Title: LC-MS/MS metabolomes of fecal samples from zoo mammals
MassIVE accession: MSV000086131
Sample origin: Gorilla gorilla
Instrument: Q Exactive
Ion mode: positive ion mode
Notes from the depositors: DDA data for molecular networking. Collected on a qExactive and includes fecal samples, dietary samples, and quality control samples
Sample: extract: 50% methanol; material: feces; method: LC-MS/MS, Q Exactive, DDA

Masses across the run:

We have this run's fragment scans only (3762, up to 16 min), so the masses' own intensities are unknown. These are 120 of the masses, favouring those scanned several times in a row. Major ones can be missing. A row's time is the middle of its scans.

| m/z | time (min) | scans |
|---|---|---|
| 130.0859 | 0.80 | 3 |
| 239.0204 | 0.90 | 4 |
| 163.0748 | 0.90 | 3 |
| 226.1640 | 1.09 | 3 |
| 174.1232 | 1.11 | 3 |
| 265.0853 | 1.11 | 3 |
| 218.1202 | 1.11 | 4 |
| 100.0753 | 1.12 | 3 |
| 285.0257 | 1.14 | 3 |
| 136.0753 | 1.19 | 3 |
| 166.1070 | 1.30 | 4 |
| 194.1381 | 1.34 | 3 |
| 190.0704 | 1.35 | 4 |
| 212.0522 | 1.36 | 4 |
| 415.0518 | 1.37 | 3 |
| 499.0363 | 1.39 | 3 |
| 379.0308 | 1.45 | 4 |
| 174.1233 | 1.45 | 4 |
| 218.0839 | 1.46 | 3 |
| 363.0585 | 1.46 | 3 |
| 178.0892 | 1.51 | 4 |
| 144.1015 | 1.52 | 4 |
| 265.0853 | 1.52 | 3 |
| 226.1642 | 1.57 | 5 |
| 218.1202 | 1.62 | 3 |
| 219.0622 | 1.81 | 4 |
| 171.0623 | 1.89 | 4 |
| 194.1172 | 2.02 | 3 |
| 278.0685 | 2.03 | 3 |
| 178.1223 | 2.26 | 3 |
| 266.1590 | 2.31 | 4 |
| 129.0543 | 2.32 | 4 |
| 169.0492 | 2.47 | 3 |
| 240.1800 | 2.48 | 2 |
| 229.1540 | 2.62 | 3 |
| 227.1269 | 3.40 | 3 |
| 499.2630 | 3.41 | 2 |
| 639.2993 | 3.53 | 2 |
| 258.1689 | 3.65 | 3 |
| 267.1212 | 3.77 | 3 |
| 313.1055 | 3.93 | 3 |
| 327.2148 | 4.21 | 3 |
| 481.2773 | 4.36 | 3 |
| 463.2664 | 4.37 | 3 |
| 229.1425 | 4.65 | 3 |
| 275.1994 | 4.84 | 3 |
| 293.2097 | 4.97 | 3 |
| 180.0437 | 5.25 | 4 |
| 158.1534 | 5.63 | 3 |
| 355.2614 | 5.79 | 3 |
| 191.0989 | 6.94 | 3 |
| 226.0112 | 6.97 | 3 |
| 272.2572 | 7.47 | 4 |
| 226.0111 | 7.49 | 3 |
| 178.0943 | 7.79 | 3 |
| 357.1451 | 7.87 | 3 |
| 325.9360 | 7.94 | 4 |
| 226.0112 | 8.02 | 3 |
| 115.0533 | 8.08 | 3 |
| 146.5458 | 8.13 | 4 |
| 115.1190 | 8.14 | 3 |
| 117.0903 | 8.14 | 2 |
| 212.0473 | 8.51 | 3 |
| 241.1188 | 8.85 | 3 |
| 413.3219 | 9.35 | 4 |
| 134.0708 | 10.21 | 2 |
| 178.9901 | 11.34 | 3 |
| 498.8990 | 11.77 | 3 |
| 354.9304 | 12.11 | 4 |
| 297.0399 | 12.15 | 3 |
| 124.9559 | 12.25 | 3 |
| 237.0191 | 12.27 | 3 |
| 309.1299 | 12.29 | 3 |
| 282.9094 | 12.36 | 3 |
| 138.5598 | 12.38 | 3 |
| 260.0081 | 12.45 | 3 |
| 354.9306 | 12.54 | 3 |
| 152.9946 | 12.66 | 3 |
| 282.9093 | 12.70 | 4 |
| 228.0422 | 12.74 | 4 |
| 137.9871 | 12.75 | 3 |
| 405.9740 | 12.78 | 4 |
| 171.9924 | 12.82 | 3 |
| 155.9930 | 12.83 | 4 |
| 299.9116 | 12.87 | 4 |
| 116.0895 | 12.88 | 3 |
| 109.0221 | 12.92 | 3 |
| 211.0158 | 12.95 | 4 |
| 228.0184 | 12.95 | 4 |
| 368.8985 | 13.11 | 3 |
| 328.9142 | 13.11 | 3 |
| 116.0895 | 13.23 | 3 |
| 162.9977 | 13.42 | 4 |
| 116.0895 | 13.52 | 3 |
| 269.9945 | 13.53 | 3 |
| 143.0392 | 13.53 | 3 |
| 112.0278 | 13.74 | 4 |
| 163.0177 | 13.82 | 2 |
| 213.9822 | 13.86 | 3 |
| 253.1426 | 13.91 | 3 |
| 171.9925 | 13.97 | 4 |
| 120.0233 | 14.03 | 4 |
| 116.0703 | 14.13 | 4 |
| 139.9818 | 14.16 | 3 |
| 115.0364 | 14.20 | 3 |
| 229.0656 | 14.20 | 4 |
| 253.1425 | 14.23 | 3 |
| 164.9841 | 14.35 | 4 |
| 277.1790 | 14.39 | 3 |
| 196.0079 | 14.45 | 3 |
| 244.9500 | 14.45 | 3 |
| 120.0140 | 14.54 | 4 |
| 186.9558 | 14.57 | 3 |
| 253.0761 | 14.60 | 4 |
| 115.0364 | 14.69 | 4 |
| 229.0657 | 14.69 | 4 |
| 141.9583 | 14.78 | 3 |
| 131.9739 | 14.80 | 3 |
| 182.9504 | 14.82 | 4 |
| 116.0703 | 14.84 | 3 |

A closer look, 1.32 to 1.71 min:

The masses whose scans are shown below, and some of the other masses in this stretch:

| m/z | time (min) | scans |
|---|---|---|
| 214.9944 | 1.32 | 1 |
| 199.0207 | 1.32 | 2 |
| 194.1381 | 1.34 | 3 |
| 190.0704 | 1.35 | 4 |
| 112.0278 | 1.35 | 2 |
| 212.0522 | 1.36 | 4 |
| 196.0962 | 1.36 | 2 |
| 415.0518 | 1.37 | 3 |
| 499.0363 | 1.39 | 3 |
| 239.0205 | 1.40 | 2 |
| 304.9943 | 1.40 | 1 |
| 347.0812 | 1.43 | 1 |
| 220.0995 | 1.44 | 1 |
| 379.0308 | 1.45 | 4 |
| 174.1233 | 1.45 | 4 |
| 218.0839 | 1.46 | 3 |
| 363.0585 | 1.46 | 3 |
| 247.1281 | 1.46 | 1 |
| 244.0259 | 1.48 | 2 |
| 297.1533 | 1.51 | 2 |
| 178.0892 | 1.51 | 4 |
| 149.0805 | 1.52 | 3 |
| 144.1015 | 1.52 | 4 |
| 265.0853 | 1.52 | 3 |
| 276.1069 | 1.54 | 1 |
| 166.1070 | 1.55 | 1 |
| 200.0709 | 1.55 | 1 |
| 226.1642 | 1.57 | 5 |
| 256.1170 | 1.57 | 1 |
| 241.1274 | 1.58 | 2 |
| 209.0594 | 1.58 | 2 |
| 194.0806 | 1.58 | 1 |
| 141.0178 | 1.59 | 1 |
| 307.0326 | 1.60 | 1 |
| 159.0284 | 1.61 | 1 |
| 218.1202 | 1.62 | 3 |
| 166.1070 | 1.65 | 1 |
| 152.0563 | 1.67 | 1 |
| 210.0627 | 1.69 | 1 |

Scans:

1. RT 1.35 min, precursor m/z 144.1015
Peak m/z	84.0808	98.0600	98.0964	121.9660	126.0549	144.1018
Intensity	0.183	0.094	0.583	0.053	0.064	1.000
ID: The ion is C7H14NO2+. Estimated probability 1.00.
Peaks: 144.1018 = precursor; 98.0964 = C6H12N+ (CH2O2 lost); 98.0600 = C5H8NO+ (C2H6O lost); 84.0808 = C5H10N+ (C2H4O2 lost)

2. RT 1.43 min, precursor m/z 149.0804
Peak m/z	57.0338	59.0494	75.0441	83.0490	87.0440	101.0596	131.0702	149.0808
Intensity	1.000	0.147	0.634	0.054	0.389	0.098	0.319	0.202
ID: Level 3: related to the [M+H]+ ion of Ethylene glycol diglycidyl ether, C(COCC1CO1)OCC1CO1, with -C2H2 (-26.0157 Da). Likely C6H12O4, observed as [M+H]+. Suggests C2H2 fewer. The scaffold is a hypothesis.
Peaks: 149.0808 = precursor; 131.0702 = C6H11O3+ (H2O lost); 101.0596 = C5H9O2+ (CH4O2 lost); 87.0440 = C4H7O2+ (C2H6O2 lost); 83.0490 = C5H7O+; 75.0441 = C3H7O2+ (C3H6O2 lost); 59.0494 = C3H7O+ (C3H6O3 lost); 57.0338 = C3H5O+ (C3H8O3 lost)

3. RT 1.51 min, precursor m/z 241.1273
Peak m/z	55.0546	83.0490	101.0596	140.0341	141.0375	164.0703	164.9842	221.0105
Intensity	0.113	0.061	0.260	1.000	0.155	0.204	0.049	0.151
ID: Best ion formula, uncertain: C9H21O7+. This scan alone may not settle the call. Much of the strong signal is not assigned to this ion.

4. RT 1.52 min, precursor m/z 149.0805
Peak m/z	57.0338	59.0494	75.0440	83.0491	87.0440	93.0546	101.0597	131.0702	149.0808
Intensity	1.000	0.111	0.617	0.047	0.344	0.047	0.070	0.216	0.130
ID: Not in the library, but it fragments like Ethylene glycol diglycidyl ether (C(COCC1CO1)OCC1CO1) offset by -26.0157 = -C2H2. So [M+H]+ of C6H12O4. Probably C2H2 fewer; the site is not known. Treat the relationship as a lead only.
Peaks: 149.0808 = precursor; 131.0702 = C6H11O3+ (H2O lost); 101.0597 = C5H9O2+ (CH4O2 lost); 93.0546 = C3H9O3+ (C3H4O lost); 87.0440 = C4H7O2+ (C2H6O2 lost); 83.0491 = C5H7O+; 75.0440 = C3H7O2+ (C3H6O2 lost); 59.0494 = C3H7O+ (C3H6O3 lost); 57.0338 = C3H5O+ (C3H8O3 lost)

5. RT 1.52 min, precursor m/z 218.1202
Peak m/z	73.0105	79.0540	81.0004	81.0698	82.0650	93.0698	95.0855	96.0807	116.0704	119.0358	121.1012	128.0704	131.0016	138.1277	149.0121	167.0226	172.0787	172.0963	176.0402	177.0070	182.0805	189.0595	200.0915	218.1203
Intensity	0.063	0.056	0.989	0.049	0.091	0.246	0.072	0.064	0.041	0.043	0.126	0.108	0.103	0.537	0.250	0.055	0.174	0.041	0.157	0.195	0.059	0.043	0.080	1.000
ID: Likely formula C10H19NO2S ([M+H]+, ion C10H20NO2S+). Estimated probability 0.91. Likely class: Sulfonyls.
Peaks: 218.1203 = precursor; 172.0787 = C8H14NOS+ (C2H6O lost); 138.1277 = C9H16N+ (CH4O2S lost); 128.0704 = C6H10NO2+ (C4H10S lost); 121.1012 = C9H13+; 116.0704 = C5H10NO2+; 96.0807 = C6H10N+; 95.0855 = C7H11+; 93.0698 = C7H9+; 82.0650 = C5H8N+; 81.0698 = C6H9+; 81.0004 = CH5O2S+; 79.0540 = C6H7+; 73.0105 = C3H5S+
Possible structures for C10H19NO2S [M+H]+ (probability): 46% 9-methylsulfonylnonanenitrile, CS(=O)(=O)CCCCCCCCC#N; 54% none of these

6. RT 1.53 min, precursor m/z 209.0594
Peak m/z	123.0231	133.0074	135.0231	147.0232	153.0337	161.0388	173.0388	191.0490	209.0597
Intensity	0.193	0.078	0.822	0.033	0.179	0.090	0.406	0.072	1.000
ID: Formula only (level 4): ion C14H9O2+; adduct uncertain.

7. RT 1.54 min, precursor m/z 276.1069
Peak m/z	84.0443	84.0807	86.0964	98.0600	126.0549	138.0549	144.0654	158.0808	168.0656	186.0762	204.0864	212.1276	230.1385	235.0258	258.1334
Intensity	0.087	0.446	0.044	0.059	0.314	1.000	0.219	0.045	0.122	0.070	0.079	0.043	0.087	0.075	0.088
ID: [M+H-H2O]+ of C11H19NO8, probably N-Acetylmuramic Acid, CC(=O)NC1C(O)OC(CO)C(O)C1OC(C)C(=O)O. Estimated probability 0.73. Likely class: Organooxygen compounds.
Peaks: 204.0864 = C8H14NO5+ HexNAc oxonium; 186.0762 = C8H12NO4+ (C3H6O3 lost); 168.0656 = C8H10NO3+; 158.0808 = C7H12NO3+; 144.0654 = C6H10NO3+; 138.0549 = C7H8NO2+; 126.0549 = C6H8NO2+; 98.0600 = C5H8NO+; 86.0964 = C5H12N+; 84.0807 = C5H10N+; 84.0443 = C4H6NO+
Possible structures (probability): 73% N-Acetylmuramic Acid, CC(=O)NC1C(O)OC(CO)C(O)C1OC(C)C(=O)O as [M+H-H2O]+; 13% CC(O)=NC1C2OCC(O2)C(O)C1OC(C)C(=O)O as [M+H]+; 14% none of these

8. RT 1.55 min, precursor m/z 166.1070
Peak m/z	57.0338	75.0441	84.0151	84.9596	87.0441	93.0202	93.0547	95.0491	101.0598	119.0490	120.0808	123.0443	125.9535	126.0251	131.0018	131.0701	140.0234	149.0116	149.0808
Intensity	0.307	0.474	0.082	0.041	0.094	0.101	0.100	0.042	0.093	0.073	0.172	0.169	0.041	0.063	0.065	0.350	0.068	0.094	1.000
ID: Likely formula C6H12O4 ([M+NH4]+, ion C6H16NO4+). Estimated probability 0.96.
Peaks: 149.0808 = C6H13O4+ (NH3 lost); 131.0701 = C6H11O3+ (H2O + NH3 lost); 101.0598 = C5H9O2+; 95.0491 = C6H7O+; 93.0547 = C3H9O3+ (C3H7NO lost); 87.0441 = C4H7O2+; 75.0441 = C3H7O2+ (C3H9NO2 lost); 57.0338 = C3H5O+
Possible structures for C6H12O4 [M+NH4]+ (probability): 12% Glycerol 1-propanoate, CCC(=O)OCC(O)CO; 11% 3-(oxiran-2-ylmethoxy)propane-1,2-diol, OCC(O)COCC1CO1; 7% 2-(2-hydroxyethyl)-1,3-dioxan-5-ol, OCCC1OCC(O)CO1; 5% [5-(hydroxymethyl)-1,4-dioxan-2-yl]methanol, OCC1COC(CO)CO1; 65% none of these

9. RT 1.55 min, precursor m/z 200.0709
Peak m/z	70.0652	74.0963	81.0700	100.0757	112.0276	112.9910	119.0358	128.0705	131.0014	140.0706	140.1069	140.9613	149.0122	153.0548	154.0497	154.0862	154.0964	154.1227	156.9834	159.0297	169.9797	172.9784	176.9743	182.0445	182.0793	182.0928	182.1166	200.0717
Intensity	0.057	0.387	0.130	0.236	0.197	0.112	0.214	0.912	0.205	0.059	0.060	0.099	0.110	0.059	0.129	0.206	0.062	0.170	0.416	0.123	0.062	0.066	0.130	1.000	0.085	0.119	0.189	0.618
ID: The ion is C7H15NNaO2S+. Another ion of the same compound would help confirm this.

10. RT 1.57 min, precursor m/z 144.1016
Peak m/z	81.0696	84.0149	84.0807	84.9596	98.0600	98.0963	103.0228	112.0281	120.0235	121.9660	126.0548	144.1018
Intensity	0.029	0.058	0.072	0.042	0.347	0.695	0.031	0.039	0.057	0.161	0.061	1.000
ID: The ion is C7H14NO2+. Estimated probability 1.00.
Peaks: 144.1018 = precursor; 98.0963 = C6H12N+ (CH2O2 lost); 98.0600 = C5H8NO+ (C2H6O lost); 84.0807 = C5H10N+ (C2H4O2 lost); 81.0696 = C6H9+ (CH5NO2 lost)

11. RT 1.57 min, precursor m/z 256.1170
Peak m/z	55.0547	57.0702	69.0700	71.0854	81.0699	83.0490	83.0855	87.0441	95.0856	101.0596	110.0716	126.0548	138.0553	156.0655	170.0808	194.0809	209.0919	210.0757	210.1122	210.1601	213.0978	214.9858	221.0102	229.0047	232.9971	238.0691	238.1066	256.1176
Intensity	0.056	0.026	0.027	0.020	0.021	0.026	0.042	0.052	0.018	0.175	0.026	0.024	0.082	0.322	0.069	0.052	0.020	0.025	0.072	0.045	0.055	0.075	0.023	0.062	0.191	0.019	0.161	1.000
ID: Likely formula C12H17NO5 ([M+H]+, ion C12H18NO5+). Estimated probability 0.82.
Peaks: 256.1176 = precursor; 238.1066 = C12H16NO4+ (H2O lost); 210.1122 = C11H16NO3+ (CH2O2 lost); 210.0757 = C10H12NO4+ (C2H6O lost); 194.0809 = C10H12NO3+ (C2H6O2 lost); 170.0808 = C8H12NO3+ (C4H6O2 lost); 156.0655 = C7H10NO3+; 138.0553 = C7H8NO2+; 126.0548 = C6H8NO2+; 101.0596 = C5H9O2+; 95.0856 = C7H11+; 87.0441 = C4H7O2+; 83.0855 = C6H11+; 83.0490 = C5H7O+; 81.0699 = C6H9+; 71.0854 = C5H11+; 69.0700 = C5H9+; 57.0702 = C4H9+; 55.0547 = C4H7+

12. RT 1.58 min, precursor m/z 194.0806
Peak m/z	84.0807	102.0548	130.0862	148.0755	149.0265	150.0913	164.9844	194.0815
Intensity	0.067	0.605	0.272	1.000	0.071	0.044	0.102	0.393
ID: The ion is C10H12NO3+. Estimated probability 0.99.
Peaks: 194.0815 = precursor; 150.0913 = C9H12NO+ (CO2 lost); 148.0755 = C9H10NO+ (CH2O2 lost); 102.0548 = C4H8NO2+ (C6H4O lost)

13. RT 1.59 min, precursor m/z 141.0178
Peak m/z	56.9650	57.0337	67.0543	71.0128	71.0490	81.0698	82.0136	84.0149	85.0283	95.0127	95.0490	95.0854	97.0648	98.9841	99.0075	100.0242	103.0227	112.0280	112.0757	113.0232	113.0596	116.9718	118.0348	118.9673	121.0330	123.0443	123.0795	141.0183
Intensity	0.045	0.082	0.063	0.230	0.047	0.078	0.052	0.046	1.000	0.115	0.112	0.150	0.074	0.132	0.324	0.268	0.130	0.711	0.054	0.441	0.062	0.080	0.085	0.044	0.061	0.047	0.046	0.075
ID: The ion is C6H5O4+. Estimated probability 0.99.
Peaks: 141.0183 = precursor; 113.0232 = C5H5O3+ (CO lost); 99.0075 = C4H3O3+ (C2H2O lost); 95.0127 = C5H3O2+ (CH2O2 lost); 85.0283 = C4H5O2+ (C2O2 lost); 71.0128 = C3H3O2+ (C3H2O2 lost); 57.0337 = C3H5O+ (C3O3 lost)

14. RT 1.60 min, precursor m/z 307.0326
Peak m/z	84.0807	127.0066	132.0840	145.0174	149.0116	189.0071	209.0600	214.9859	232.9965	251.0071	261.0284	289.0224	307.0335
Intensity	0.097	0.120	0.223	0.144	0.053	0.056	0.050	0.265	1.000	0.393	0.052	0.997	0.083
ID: Reads as metal adduct ion. Estimated probability 0.63.

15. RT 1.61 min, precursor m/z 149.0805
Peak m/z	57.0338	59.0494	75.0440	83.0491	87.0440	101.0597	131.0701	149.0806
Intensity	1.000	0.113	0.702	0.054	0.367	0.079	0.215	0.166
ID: Level 3: related to the [M+H]+ ion of Ethylene glycol diglycidyl ether, C(COCC1CO1)OCC1CO1, with -C2H2 (-26.0157 Da). Likely C6H12O4, observed as [M+H]+. Most simply C2H2 fewer, position undetermined. Treat the relationship as a lead only.
Peaks: 149.0806 = precursor; 131.0701 = C6H11O3+ (H2O lost); 101.0597 = C5H9O2+ (CH4O2 lost); 87.0440 = C4H7O2+ (C2H6O2 lost); 83.0491 = C5H7O+; 75.0440 = C3H7O2+ (C3H6O2 lost); 59.0494 = C3H7O+ (C3H6O3 lost); 57.0338 = C3H5O+ (C3H8O3 lost)

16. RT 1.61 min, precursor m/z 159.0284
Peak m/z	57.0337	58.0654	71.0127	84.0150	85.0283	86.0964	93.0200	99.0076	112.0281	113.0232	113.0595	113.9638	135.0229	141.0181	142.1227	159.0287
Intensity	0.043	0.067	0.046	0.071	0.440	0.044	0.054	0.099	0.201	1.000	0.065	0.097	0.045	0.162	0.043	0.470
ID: The ion is C6H7O5+. Another ion of the same compound would help confirm this. Estimated probability 0.95.
Peaks: 159.0287 = precursor; 141.0181 = C6H5O4+ (H2O lost); 113.0232 = C5H5O3+ (CH2O2 lost); 99.0076 = C4H3O3+ (C2H4O2 lost); 85.0283 = C4H5O2+ (C2H2O3 lost); 71.0127 = C3H3O2+ (C3H4O3 lost); 57.0337 = C3H5O+

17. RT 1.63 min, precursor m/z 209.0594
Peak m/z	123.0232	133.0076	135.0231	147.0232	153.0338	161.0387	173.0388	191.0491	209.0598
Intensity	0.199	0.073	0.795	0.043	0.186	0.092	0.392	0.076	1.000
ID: Formula only (level 4): ion C14H9O2+; adduct uncertain.

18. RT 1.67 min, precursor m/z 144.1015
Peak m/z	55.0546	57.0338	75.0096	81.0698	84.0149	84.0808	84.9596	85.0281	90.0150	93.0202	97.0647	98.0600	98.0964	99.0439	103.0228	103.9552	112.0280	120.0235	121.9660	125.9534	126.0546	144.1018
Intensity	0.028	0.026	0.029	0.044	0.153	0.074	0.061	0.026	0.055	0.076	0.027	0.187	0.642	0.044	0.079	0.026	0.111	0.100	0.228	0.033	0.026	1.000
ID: The ion is C7H14NO2+. Estimated probability 1.00.
Peaks: 144.1018 = precursor; 99.0439 = C5H7O2+ (C2H7N lost); 98.0964 = C6H12N+ (CH2O2 lost); 98.0600 = C5H8NO+ (C2H6O lost); 97.0647 = C6H9O+ (CH5NO lost); 85.0281 = C4H5O2+ (C3H9N lost); 84.0808 = C5H10N+ (C2H4O2 lost); 81.0698 = C6H9+ (CH5NO2 lost); 57.0338 = C3H5O+ (C4H9NO lost); 55.0546 = C4H7+ (C3H7NO2 lost)

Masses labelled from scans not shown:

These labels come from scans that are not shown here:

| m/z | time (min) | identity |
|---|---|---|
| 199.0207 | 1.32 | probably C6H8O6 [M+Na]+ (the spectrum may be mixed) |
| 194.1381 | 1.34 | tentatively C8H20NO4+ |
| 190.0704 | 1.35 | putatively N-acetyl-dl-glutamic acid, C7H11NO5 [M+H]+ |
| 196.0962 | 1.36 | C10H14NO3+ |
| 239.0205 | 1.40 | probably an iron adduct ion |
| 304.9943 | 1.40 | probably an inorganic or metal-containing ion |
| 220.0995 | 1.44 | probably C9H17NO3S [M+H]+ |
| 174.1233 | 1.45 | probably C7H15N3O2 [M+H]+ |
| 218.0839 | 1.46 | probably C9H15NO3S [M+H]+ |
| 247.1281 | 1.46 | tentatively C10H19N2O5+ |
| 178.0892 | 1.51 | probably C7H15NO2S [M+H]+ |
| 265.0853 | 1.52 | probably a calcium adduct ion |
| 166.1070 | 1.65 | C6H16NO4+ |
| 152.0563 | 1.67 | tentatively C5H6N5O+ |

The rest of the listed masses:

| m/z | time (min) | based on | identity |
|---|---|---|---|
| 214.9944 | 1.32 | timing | probably [M+K]+ of the molecule that gives 199.0207 (C6H8O6) |
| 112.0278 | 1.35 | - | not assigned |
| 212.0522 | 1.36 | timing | probably [M+Na]+ of the molecule that gives 190.0704 (putatively N-acetyl-dl-glutamic acid) |
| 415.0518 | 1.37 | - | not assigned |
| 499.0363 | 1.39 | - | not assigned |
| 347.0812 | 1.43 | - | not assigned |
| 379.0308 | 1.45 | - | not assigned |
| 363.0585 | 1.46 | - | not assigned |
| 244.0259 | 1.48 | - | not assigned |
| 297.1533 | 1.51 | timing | probably [2M+H]+ of the molecule that gives 166.1070 (C6H12O4) |
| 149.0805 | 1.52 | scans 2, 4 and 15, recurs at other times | probably C6H12O4 [M+H]+ (perhaps background, or a peak's tail) |
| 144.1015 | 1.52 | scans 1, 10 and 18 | C7H14NO2+ |
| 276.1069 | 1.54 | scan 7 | likely N-Acetylmuramic Acid, C11H19NO8 [M+H-H2O]+ |
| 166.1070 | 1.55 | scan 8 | probably C6H12O4 [M+NH4]+ |
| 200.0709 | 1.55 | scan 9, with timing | probably [M+Na]+ of the molecule that gives 178.0892 (C7H15NO2S) |
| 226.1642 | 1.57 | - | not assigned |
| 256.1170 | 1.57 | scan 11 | probably C12H17NO5 [M+H]+ |
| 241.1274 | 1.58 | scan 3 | tentatively C9H21O7+ (the spectrum may be mixed) |
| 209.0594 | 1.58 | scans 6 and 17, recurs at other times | C14H9O2+ (perhaps background, or a peak's tail) |
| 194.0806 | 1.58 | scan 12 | C10H12NO3+ |
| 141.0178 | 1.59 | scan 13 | C6H5O4+ |
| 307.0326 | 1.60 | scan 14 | probably a metal adduct ion |
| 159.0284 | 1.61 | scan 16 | probably C6H7O5+ |
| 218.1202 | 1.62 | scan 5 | probably C10H19NO2S [M+H]+ |
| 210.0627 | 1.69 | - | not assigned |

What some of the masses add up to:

- At 1.32 min, 2 masses probably come from one molecule, C6H8O6: 199.0207 [M+Na]+ and 214.9944 [M+K]+.
- At 1.35 min, 2 masses probably come from one molecule, putatively N-acetyl-dl-glutamic acid (C7H11NO5): 190.0704 [M+H]+ and 212.0522 [M+Na]+.
- At 1.51 min, 2 masses probably come from one molecule, C7H15NO2S: 178.0892 [M+H]+ and 200.0709 [M+Na]+.
- At 1.55 min, 2 masses probably come from one molecule, C6H12O4: 166.1070 [M+NH4]+ and 297.1533 [2M+H]+.